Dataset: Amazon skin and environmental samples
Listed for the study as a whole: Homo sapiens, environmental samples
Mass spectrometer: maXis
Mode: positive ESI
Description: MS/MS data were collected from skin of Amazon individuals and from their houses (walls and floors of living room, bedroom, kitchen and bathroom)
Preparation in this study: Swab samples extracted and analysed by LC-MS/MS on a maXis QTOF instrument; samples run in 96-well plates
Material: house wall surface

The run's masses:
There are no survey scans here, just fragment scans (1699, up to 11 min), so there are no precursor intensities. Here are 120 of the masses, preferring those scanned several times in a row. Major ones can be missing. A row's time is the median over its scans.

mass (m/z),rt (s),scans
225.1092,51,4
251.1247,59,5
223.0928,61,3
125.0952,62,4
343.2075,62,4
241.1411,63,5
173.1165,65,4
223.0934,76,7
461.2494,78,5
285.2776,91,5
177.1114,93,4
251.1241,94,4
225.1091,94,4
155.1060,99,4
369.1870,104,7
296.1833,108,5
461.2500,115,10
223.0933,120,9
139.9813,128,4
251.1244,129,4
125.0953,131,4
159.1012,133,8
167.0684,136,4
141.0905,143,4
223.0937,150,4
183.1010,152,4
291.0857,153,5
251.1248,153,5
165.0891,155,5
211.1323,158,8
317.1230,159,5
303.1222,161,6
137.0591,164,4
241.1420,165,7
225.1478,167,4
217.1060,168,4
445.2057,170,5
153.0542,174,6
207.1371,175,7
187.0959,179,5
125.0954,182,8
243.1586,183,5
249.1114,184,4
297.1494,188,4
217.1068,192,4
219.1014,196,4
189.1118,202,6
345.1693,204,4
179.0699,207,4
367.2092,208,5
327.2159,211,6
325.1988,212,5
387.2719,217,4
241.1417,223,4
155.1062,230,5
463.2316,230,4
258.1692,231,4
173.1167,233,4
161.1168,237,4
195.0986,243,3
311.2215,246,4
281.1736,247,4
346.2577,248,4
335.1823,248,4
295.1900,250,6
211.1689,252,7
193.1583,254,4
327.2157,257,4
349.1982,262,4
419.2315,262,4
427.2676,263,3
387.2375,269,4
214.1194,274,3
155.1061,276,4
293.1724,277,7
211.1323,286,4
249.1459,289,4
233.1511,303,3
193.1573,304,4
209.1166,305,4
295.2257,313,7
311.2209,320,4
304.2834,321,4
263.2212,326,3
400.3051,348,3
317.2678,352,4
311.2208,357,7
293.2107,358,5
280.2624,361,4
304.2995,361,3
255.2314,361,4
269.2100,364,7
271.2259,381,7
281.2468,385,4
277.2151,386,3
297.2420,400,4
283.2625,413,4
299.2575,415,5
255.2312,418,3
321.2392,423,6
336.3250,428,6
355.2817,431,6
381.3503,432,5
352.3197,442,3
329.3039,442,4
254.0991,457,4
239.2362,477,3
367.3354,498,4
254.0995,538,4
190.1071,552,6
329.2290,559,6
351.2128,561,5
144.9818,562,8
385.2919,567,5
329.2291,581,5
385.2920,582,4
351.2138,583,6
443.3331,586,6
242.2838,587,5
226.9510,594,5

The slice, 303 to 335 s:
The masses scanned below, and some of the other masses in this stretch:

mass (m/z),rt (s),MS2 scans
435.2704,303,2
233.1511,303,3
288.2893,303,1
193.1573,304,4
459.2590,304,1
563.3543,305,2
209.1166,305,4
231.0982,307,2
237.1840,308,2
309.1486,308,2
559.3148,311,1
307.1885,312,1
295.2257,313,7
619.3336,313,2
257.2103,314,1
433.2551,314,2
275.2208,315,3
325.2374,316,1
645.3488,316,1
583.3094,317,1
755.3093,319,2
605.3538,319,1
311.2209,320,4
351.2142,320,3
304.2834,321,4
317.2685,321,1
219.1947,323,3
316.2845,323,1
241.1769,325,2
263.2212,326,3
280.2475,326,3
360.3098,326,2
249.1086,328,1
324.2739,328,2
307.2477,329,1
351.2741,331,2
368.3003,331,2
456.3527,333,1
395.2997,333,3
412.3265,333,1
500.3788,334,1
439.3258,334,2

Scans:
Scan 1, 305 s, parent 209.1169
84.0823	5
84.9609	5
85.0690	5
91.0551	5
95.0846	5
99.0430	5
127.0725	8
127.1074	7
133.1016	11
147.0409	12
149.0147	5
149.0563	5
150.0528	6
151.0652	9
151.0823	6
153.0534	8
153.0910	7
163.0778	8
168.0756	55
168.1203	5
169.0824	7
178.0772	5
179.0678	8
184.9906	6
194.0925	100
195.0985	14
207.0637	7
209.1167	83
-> Composition C12H17O3+; not identified further.
Assigned peaks:
209.1167 = precursor
194.0925 = C11H14O3+•
153.0910 = C9H13O2+ loss of C3H4O
133.1016 = C10H13+ loss of C2H4O3
99.0430 = C5H7O2+
95.0846 = C7H11+
91.0551 = C7H7+
Possible structures for C12H16O3 [M+H]+ (probability):
Elemicin, C=CCc1cc(OC)c(OC)c(OC)c1: 0.23
gamma-Asarone, C=CCc1cc(OC)c(OC)cc1OC: 0.16
alpha-Asarone, CC=Cc1cc(OC)c(OC)cc1OC: 0.10
Isoelemicin, CC=Cc1cc(OC)c(OC)c(OC)c1: 0.08
1,3,5-trimethoxy-2-prop-2-enylbenzene, C=CCc1c(OC)cc(OC)cc1OC: 0.03
not listed: 0.40

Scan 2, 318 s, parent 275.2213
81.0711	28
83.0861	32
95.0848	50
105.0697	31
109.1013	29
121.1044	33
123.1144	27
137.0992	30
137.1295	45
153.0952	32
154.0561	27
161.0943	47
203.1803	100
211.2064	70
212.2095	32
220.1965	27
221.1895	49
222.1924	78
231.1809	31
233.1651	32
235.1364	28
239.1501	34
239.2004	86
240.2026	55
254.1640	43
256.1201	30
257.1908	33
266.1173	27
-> Best ion formula, uncertain: C15H31O4+. Some main peaks are unassigned, so the spectrum may be mixed.

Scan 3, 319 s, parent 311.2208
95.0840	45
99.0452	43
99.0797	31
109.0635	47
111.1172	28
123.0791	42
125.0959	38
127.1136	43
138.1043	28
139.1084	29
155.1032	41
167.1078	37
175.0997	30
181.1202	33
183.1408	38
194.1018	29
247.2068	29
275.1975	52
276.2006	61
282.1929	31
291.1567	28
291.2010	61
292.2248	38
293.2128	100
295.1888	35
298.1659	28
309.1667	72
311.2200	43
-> Best ion formula, uncertain: C18H31O4+. Some main peaks are unassigned, so the spectrum may be mixed.

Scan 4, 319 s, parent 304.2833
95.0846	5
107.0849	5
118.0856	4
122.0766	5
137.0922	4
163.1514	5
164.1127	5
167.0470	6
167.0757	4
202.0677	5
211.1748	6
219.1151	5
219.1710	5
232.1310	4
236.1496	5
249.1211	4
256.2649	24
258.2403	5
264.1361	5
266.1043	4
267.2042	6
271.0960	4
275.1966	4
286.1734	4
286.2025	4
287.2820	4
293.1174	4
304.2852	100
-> Best ion formula, uncertain: C17H38NO3+. A better scan would help confirm this.

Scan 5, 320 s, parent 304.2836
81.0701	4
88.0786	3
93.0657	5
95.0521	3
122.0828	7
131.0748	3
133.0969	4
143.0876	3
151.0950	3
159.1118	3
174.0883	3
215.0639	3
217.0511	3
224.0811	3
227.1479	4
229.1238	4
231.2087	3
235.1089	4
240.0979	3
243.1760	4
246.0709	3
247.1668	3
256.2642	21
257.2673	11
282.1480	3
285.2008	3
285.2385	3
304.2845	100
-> Best ion formula, uncertain: C17H38NO3+. A better scan would help confirm this.

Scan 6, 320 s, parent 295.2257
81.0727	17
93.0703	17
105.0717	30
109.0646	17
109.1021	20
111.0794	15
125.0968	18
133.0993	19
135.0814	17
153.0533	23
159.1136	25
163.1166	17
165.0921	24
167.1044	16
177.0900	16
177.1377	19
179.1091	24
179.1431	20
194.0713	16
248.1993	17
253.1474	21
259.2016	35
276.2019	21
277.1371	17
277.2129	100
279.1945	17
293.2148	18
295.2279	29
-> Composition C18H31O3+; not identified further. A better scan would help confirm this.

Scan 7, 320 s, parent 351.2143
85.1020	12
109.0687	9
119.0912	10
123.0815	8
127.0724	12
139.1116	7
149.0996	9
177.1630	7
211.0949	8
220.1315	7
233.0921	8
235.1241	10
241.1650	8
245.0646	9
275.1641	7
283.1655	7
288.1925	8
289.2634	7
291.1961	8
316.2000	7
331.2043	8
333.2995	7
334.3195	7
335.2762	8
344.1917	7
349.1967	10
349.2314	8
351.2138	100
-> Best ion formula, uncertain: C18H32NaO5+. This ion alone may not settle the call.

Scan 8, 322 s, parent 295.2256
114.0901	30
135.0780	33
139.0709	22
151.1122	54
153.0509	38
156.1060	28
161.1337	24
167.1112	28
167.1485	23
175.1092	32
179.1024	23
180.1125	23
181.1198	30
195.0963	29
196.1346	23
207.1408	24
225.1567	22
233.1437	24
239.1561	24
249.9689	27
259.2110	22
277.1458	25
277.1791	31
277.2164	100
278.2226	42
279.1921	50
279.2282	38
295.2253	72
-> Composition C18H31O3+; not identified further. A better scan would help confirm this. Some main peaks are unassigned, so the spectrum may be mixed.

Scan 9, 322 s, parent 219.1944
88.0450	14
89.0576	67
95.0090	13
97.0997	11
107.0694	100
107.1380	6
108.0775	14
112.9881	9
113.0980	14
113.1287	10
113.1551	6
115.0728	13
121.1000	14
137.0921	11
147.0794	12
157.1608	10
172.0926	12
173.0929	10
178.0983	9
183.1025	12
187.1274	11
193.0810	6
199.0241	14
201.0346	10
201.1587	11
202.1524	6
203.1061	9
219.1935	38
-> Composition C12H27O3+; not identified further. A better scan would help confirm this. Some main peaks are unassigned, so the spectrum may be mixed.

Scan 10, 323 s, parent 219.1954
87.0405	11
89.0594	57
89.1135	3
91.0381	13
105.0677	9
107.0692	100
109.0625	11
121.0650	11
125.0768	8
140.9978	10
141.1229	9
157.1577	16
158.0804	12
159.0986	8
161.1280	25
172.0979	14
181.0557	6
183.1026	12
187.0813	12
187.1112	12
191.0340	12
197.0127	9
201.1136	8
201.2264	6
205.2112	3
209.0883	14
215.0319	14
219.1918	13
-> Ion C12H27O3+, likely [M+H]+ of C12H26O3; structure open.
Assigned peaks:
157.1577 = C10H21O+ loss of C2H6O2
107.0692 = C4H11O3+
91.0381 = C3H7O3+
Possible structures for C12H26O3 [M+H]+ (probability):
1-methoxy-3-octoxypropan-2-ol, CCCCCCCCOCC(O)COC: 0.13
2-(2-octoxyethoxy)ethanol, CCCCCCCCOCCOCCO: 0.06
2-[2-(6-methylheptoxy)ethoxy]ethanol, CC(C)CCCCCOCCOCCO: 0.04
not listed: 0.77

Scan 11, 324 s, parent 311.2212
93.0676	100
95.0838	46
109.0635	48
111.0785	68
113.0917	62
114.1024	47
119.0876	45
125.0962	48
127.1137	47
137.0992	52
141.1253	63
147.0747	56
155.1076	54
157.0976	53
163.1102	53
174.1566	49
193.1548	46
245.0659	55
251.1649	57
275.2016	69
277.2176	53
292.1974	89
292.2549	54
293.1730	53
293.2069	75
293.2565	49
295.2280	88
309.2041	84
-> Best ion formula, uncertain: C18H31O4+. Some main peaks are unassigned, so the spectrum may be mixed.

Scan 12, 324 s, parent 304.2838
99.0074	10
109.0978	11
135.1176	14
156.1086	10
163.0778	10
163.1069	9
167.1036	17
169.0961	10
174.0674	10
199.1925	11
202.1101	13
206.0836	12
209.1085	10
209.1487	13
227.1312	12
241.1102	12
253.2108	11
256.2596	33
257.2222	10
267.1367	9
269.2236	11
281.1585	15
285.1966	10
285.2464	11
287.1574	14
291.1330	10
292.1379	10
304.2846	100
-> Best ion formula, uncertain: C17H38NO3+. A better scan would help confirm this. Some main peaks are unassigned, so the spectrum may be mixed.

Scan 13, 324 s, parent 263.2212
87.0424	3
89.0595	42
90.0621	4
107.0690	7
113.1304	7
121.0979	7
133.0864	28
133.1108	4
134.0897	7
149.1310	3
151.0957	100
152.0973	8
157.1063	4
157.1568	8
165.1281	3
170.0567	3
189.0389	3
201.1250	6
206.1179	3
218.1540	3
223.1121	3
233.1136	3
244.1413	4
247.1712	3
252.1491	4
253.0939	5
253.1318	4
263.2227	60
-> Ion C14H31O4+, likely [M+H]+ of C14H30O4; structure open. A better scan would help confirm this.
Assigned peaks:
263.2227 = precursor
151.0957 = C6H15O4+
Possible structures for C14H30O4 [M+H]+ (probability):
2-[2-(2-octoxyethoxy)ethoxy]ethanol, CCCCCCCCOCCOCCOCCO: 0.31
2-[2-[2-(2-ethylhexoxy)ethoxy]ethoxy]ethanol, CCCCC(CC)COCCOCCOCCO: 0.03
not listed: 0.66

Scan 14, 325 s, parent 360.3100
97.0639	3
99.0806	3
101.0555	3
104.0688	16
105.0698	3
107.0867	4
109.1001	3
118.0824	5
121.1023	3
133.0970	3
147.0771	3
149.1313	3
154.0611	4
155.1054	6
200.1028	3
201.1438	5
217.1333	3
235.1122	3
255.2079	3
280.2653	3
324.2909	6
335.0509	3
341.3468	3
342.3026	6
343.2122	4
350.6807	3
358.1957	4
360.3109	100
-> Best ion formula, uncertain: C20H42NO4+. A better scan would help confirm this.

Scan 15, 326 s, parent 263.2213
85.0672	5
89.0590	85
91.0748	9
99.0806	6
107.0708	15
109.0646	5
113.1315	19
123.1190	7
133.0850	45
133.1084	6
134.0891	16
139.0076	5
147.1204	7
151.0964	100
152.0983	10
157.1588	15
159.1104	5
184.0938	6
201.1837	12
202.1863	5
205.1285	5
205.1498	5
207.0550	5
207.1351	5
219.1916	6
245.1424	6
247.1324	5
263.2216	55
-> Ion C14H31O4+, likely [M+H]+ of C14H30O4; structure open.
Assigned peaks:
263.2216 = precursor
201.1837 = C12H25O2+ loss of C2H6O2
157.1588 = C10H21O+
151.0964 = C6H15O4+
113.1315 = C8H17+
109.0646 = C7H9O+
107.0708 = C4H11O3+
99.0806 = C6H11O+
91.0748 = C4H11O2+
Possible structures for C14H30O4 [M+H]+ (probability):
2-[2-(2-octoxyethoxy)ethoxy]ethanol, CCCCCCCCOCCOCCOCCO: 0.50
2-[2-[2-(2-ethylhexoxy)ethoxy]ethoxy]ethanol, CCCCC(CC)COCCOCCOCCO: 0.04
not listed: 0.46

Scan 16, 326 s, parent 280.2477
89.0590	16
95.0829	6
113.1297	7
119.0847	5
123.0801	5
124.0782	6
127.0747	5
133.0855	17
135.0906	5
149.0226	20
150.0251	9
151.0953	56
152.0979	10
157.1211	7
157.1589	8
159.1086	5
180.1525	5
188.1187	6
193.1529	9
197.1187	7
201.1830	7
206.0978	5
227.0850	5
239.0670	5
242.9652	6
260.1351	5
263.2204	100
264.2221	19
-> Comes out with scan 13, and together they fit one molecule, C14H30O4, as [M+H]+ there and [M+NH4]+ here. Without that clue: Losses from the precursor: NH3 to 263.2204.

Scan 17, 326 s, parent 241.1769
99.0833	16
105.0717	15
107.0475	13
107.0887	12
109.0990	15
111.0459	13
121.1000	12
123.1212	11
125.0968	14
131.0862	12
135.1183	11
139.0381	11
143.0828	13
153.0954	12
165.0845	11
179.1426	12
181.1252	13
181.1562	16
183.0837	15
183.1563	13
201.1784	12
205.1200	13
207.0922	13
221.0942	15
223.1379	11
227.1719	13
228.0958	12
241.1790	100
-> Elutes with scan 10, and the two masses fit one molecule, C12H26O3, as [M+H]+ there and [M+Na]+ here. So this ion is probably C12H26NaO3+.

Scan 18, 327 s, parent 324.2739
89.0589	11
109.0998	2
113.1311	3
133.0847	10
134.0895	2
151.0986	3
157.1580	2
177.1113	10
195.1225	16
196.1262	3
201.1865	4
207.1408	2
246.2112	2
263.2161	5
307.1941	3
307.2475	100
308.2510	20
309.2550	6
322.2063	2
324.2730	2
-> Ion C16H38NO5+, likely [M+NH4]+ of C16H34O5; structure open. A better scan would help confirm this.
Assigned peaks:
324.2730 = precursor
307.2475 = C16H35O5+ loss of NH3
195.1225 = C8H19O5+
177.1113 = C8H17O4+
89.0589 = C4H9O2+
Possible structures for C16H34O5 [M+NH4]+ (probability):
CCCCCCCCOCCOCCOCCOCCO: 0.33
not listed: 0.67

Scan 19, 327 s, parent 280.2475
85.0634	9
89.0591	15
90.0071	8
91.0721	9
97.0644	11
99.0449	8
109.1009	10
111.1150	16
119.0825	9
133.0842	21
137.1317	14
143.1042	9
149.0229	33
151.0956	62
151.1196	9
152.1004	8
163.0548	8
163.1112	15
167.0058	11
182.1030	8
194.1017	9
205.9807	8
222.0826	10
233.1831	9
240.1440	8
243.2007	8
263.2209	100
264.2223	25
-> Comes out with scan 13, and the two masses fit one molecule, C14H30O4, as [M+H]+ there and [M+NH4]+ here. The ion is then C14H34NO4+.
Assigned peaks:
263.2209 = C14H31O4+ loss of NH3
151.0956 = C6H15O4+
137.1317 = C10H17+
109.1009 = C8H13+
99.0449 = C5H7O2+
97.0644 = C6H9O+

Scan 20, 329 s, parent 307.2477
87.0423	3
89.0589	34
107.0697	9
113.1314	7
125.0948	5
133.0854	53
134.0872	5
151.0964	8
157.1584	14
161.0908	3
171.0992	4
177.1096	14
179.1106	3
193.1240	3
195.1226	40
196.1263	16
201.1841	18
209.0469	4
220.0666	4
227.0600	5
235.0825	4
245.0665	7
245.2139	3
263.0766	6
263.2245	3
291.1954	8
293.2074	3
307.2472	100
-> Appears at about the same time as scan 18, and the two masses fit one molecule, C16H34O5, as [M+NH4]+ there and [M+H]+ here. [M+H]+ of C16H34O5; best candidate, uncertain: CCCCCCCCOCCOCCOCCOCCO.
Assigned peaks:
307.2472 = precursor
201.1841 = C12H25O2+
195.1226 = C8H19O5+
157.1584 = C10H21O+
151.0964 = C6H15O4+
133.0854 = C6H13O3+
107.0697 = C4H11O3+
89.0589 = C4H9O2+
Possible structures for C16H34O5 [M+H]+ (probability):
CCCCCCCCOCCOCCOCCOCCO: 0.55
not listed: 0.45

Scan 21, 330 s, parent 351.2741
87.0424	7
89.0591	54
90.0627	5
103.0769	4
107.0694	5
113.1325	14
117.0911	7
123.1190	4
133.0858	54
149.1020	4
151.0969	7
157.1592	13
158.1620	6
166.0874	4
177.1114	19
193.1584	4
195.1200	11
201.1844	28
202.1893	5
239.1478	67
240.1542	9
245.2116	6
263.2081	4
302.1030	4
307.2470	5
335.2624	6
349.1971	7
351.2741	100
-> Ion C18H39O6+, likely [M+H]+ of C18H38O6; structure open.
Assigned peaks:
351.2741 = precursor
307.2470 = C16H35O5+ loss of C2H4O
245.2116 = C14H29O3+
239.1478 = C10H23O6+
201.1844 = C12H25O2+
193.1584 = C13H21O+
177.1114 = C8H17O4+
157.1592 = C10H21O+
151.0969 = C6H15O4+
133.0858 = C6H13O3+
117.0911 = C6H13O2+
113.1325 = C8H17+
107.0694 = C4H11O3+
89.0591 = C4H9O2+
Possible structures for C18H38O6 [M+H]+ (probability):
3,6,9,12,15-Pentaoxatricosan-1-ol, CCCCCCCCOCCOCCOCCOCCOCCO: 0.27
not listed: 0.73

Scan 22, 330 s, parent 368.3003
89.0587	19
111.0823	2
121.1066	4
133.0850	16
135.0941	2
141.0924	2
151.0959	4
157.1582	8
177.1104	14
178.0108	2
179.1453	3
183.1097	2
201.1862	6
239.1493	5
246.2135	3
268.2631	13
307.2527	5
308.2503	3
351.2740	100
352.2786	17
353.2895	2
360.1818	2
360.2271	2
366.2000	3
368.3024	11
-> Elutes with scan 21, and the two masses fit one molecule, C18H38O6, as [M+H]+ there and [M+NH4]+ here. The ion is then C18H42NO6+.
Assigned peaks:
368.3024 = precursor
351.2740 = C18H39O6+ loss of NH3
268.2631 = C17H34NO+
239.1493 = C10H23O6+
201.1862 = C12H25O2+
157.1582 = C10H21O+
133.0850 = C6H13O3+
89.0587 = C4H9O2+
Possible structures for C18H38O6 [M+NH4]+ (probability):
3,6,9,12,15-Pentaoxatricosan-1-ol, CCCCCCCCOCCOCCOCCOCCOCCO: 0.27
CCC(C)CCCCOCCOCCOCCOCCOCCO: 0.08
CC(C)CCCCCOCCOCCOCCOCCOCCO: 0.05
CCCCC(C)CCOCCOCCOCCOCCOCCO: 0.04
not listed: 0.56

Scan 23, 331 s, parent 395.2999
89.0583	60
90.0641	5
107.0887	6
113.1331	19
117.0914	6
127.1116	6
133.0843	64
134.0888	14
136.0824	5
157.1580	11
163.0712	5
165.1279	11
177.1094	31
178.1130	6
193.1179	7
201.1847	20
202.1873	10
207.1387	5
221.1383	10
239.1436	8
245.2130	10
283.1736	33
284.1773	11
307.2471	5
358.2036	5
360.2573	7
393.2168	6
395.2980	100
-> Best ion formula, uncertain: C20H43O7+. A better scan would help confirm this.

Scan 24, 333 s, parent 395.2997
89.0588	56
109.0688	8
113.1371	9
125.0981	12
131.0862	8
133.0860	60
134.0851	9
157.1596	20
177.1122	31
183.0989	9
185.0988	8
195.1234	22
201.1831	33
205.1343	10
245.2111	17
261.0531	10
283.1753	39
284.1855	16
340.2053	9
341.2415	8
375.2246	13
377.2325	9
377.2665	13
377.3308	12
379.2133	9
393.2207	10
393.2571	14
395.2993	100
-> Best ion formula, uncertain: C20H43O7+. A better scan would help confirm this.

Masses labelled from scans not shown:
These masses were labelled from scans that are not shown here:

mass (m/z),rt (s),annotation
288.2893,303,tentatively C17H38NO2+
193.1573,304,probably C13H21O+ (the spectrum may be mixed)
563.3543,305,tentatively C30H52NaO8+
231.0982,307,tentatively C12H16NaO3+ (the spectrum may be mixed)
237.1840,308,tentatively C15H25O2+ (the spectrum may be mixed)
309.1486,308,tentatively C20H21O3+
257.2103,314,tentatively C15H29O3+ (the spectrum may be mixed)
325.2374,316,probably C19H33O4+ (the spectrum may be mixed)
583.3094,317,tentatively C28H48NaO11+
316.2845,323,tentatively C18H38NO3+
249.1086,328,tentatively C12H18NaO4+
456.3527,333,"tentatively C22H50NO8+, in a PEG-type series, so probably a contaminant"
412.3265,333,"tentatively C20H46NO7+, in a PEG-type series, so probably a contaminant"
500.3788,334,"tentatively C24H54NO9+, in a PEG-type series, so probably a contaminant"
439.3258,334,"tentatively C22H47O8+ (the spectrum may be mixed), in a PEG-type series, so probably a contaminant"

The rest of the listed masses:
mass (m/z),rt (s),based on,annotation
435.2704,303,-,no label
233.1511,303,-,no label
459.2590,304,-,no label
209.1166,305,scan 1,C12H17O3+
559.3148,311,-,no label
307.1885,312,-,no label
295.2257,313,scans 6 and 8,probably C18H31O3+
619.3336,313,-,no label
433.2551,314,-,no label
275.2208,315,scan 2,tentatively C15H31O4+ (the spectrum may be mixed)
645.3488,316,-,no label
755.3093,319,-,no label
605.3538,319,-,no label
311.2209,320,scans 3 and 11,tentatively C18H31O4+ (the spectrum may be mixed)
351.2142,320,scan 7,tentatively C18H32NaO5+
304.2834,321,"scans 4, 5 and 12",tentatively C17H38NO3+
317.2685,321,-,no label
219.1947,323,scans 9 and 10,"probably C12H26O3 [M+H]+, in a PEG-type series, so probably a contaminant"
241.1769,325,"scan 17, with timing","probably [M+Na]+ of the molecule that gives 219.1947 (C12H26O3), in a PEG-type series, so probably a contaminant"
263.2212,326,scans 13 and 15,"probably C14H30O4 [M+H]+, in a PEG-type series, so probably a contaminant"
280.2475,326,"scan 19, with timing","probably [M+NH4]+ of the molecule that gives 263.2212 (C14H30O4), in a PEG-type series, so probably a contaminant"
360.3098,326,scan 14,tentatively C20H42NO4+
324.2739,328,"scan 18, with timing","probably [M+NH4]+ of the molecule that gives 307.2477 (tentatively CCCCCCCCOCCOCCOCCOCCO), usually a lab contaminant"
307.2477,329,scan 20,"tentatively CCCCCCCCOCCOCCOCCOCCO, C16H34O5 [M+H]+, usually a lab contaminant"
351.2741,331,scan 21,"probably C18H38O6 [M+H]+, in a PEG-type series, so probably a contaminant"
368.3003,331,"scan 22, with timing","probably [M+NH4]+ of the molecule that gives 351.2741 (C18H38O6), in a PEG-type series, so probably a contaminant"
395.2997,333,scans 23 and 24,"tentatively C20H43O7+, in a PEG-type series, so probably a contaminant"

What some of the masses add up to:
- At 323 s, 2 masses probably come from one molecule, C12H26O3, in a PEG-type series, so probably a contaminant: 219.1947 [M+H]+ and 241.1769 [M+Na]+.
- At 326 s, 2 masses probably come from one molecule, C14H30O4, in a PEG-type series, so probably a contaminant: 263.2212 [M+H]+ and 280.2475 [M+NH4]+.
- At 329 s, 2 masses probably come from one molecule, tentatively CCCCCCCCOCCOCCOCCOCCO (C16H34O5), usually a lab contaminant: 307.2477 [M+H]+ and 324.2739 [M+NH4]+.
- At 331 s, 2 masses probably come from one molecule, C18H38O6, in a PEG-type series, so probably a contaminant: 351.2741 [M+H]+ and 368.3003 [M+NH4]+.